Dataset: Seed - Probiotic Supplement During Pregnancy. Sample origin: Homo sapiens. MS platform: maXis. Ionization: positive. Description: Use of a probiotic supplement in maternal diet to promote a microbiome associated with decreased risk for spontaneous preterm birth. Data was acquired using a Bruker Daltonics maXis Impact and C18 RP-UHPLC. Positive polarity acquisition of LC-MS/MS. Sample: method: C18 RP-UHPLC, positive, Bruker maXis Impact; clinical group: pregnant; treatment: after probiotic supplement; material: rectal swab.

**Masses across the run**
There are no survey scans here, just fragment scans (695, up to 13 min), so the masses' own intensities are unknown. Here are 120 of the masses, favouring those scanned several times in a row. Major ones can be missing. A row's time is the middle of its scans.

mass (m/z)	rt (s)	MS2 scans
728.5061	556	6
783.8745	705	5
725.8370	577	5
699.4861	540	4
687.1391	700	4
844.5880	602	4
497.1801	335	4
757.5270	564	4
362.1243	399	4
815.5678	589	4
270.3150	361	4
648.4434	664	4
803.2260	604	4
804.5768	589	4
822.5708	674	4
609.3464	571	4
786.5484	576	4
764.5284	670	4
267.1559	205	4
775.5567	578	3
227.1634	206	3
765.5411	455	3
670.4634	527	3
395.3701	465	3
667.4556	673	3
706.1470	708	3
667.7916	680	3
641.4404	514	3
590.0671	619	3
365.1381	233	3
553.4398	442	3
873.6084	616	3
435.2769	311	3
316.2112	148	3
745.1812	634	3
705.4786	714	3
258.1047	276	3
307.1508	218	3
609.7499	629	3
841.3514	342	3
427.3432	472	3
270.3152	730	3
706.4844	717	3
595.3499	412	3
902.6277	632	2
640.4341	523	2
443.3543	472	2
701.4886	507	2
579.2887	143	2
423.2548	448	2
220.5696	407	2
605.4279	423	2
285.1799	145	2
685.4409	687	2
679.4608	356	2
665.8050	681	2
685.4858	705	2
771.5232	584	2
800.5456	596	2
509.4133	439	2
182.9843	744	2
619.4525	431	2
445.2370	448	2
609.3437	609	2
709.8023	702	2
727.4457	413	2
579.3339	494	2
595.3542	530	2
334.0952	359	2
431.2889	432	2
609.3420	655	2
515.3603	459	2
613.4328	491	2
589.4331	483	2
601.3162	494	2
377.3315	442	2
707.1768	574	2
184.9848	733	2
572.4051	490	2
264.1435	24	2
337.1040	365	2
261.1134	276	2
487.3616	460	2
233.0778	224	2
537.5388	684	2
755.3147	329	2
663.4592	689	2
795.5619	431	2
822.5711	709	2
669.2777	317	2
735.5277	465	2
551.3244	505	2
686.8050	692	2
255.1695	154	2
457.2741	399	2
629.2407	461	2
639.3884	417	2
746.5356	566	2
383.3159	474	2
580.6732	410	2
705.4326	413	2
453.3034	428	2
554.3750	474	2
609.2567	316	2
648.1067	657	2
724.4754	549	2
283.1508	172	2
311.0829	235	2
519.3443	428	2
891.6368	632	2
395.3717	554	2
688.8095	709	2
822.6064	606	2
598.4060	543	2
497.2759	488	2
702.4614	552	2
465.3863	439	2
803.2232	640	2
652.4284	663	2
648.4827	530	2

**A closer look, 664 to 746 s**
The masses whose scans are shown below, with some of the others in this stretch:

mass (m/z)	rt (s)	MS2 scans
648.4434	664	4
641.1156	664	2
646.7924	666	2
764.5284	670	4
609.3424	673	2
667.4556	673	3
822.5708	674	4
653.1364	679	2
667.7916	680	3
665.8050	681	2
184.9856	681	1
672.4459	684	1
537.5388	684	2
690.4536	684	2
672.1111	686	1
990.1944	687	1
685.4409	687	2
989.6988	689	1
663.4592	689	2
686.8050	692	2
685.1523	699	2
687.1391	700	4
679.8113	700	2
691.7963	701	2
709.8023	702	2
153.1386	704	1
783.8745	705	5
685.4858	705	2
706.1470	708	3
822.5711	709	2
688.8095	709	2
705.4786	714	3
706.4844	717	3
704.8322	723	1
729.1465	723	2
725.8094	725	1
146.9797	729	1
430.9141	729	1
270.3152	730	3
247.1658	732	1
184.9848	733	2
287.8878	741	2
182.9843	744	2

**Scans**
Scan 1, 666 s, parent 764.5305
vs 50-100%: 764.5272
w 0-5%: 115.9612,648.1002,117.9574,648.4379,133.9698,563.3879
Ion formula probably C43H75NO8P+. A better scan would help confirm this.

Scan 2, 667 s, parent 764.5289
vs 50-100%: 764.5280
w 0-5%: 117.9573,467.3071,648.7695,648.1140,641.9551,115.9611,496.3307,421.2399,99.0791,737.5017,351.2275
Ion formula probably C43H75NO8P+. A better scan would help confirm this.

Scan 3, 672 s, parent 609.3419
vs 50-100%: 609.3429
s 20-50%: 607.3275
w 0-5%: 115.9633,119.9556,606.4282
Ion formula probably C34H50NaO8+. A better scan would help confirm this.

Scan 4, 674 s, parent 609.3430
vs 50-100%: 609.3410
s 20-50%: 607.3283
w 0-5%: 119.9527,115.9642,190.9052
Ion formula probably C34H50NaO8+. A better scan would help confirm this.

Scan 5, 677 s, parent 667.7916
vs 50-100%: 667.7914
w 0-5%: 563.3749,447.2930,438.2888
Reads as inorganic or metal-containing ion. A better scan would help confirm this.

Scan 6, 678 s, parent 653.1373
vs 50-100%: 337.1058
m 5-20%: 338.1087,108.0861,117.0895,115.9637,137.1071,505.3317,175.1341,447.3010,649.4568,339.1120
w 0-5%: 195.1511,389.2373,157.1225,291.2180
Candidate ion formulas, none certain: C20H33N2O20S+ 0.09. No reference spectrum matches.

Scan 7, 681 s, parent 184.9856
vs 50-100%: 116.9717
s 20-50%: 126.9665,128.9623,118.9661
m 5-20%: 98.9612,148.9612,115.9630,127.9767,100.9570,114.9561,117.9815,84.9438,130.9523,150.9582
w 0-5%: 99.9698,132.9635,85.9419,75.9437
Reads as inorganic or metal-containing ion.

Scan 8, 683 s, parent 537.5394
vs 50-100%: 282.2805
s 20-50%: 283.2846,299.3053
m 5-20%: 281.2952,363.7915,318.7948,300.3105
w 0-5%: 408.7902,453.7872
[M+H]+ of C34H68N2O2; a weak lead is N-[2-(hexadecanoylamino)ethyl]hexadecanamide, CCCCCCCCCCCCCCCC(=O)NCCNC(=O)CCCCCCCCCCCCCCC or something close to it. Class: Fatty Acyls.
Fragment ions:
  m/z 281.2952 C18H37N2+
  m/z 282.2805 C18H36NO+
  m/z 299.3053 C18H39N2O+

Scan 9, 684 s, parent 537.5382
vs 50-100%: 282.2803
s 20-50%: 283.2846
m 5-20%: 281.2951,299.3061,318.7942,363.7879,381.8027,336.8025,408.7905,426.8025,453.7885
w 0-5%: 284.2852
[M+H]+ of C34H68N2O2; a weak lead is N-[2-(hexadecanoylamino)ethyl]hexadecanamide, CCCCCCCCCCCCCCCC(=O)NCCNC(=O)CCCCCCCCCCCCCCC or something close to it. Class: Fatty Acyls.
Fragment ions:
  m/z 281.2951 C18H37N2+
  m/z 282.2803 C18H36NO+
  m/z 299.3061 C18H39N2O+

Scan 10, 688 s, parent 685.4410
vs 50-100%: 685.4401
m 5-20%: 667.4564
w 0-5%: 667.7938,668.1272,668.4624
Composition C42H63NaO4P+; not identified further. Another ion of the same compound would help confirm this.

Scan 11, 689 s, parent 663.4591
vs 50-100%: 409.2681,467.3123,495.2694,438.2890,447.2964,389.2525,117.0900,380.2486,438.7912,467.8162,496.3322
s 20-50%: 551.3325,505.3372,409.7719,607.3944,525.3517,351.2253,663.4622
Ion formula probably C42H64O4P+. A better scan would help confirm this.

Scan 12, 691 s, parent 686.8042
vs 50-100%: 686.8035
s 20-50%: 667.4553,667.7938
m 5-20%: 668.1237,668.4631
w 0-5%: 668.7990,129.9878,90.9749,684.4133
Reads as inorganic or metal-containing ion. A better scan would help confirm this.

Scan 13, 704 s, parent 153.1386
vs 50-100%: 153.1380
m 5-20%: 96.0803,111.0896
Composition C9H17N2+; not identified further. A better scan would help confirm this.
Fragment ions:
  m/z 96.0803 C6H10N+ (C3H7N lost)
  m/z 153.1380 C9H17N2+ precursor

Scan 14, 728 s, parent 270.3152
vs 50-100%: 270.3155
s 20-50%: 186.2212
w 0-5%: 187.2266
Composition C18H40N+; not identified further. Class: Organonitrogen compounds.
Fragment ions:
  m/z 186.2212 C12H28N+ (C6H12 lost)
  m/z 270.3155 C18H40N+ precursor

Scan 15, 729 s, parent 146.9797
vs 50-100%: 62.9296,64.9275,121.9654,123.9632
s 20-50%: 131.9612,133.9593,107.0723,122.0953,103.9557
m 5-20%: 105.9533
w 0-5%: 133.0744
Reads as inorganic or metal-containing ion.

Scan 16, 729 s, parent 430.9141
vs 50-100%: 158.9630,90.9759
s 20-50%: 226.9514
Reads as salt cluster ion.

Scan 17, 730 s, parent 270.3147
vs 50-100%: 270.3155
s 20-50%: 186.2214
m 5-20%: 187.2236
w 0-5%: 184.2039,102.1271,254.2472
Composition C18H40N+; not identified further. Class: Organonitrogen compounds. A better scan would help confirm this.
Fragment ions:
  m/z 102.1271 C6H16N+
  m/z 186.2214 C12H28N+ (C6H12 lost)
  m/z 270.3155 C18H40N+ precursor

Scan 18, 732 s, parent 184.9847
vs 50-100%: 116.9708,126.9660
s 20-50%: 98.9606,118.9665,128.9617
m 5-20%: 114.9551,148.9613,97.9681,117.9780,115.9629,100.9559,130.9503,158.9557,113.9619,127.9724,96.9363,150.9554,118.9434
Reads as inorganic or metal-containing ion.

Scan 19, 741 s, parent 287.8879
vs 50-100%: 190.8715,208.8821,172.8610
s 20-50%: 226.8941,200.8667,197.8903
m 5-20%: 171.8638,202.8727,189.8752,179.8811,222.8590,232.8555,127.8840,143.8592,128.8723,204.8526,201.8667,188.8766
Reads as inorganic or metal-containing ion.

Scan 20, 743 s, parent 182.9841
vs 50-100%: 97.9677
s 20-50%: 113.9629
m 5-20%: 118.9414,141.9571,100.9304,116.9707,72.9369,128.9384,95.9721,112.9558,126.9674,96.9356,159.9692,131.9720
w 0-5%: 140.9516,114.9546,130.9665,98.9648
Reads as inorganic or metal-containing ion.

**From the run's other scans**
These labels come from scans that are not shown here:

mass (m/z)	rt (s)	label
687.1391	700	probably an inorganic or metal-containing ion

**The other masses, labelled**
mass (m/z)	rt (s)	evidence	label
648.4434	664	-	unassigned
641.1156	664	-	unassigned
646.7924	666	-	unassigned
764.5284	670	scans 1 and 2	tentatively C43H75NO8P+
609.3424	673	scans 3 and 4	tentatively C34H50NaO8+
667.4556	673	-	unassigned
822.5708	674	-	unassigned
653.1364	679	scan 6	unassigned
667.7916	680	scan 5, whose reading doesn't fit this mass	unassigned
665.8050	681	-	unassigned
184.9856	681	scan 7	probably an inorganic or metal-containing ion
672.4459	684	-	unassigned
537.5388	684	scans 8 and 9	tentatively N-[2-(hexadecanoylamino)ethyl]hexadecanamide or an isomer, C34H68N2O2 [M+H]+, usually a lab contaminant
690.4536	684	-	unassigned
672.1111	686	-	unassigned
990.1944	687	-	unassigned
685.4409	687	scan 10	probably C42H63NaO4P+
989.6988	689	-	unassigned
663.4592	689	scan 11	tentatively C42H64O4P+
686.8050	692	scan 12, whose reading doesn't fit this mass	unassigned
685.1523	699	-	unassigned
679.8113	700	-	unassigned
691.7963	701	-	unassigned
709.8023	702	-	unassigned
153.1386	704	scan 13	probably C9H17N2+
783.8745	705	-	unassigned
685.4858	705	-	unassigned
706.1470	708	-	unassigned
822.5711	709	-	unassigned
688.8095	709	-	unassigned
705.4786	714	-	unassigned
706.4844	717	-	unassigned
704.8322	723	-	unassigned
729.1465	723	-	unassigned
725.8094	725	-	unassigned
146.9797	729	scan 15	probably an inorganic or metal-containing ion
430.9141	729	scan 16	probably a salt cluster ion
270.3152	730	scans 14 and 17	C18H40N+
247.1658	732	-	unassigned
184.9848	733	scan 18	probably an inorganic or metal-containing ion
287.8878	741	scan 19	probably an inorganic or metal-containing ion
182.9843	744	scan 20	probably an inorganic or metal-containing ion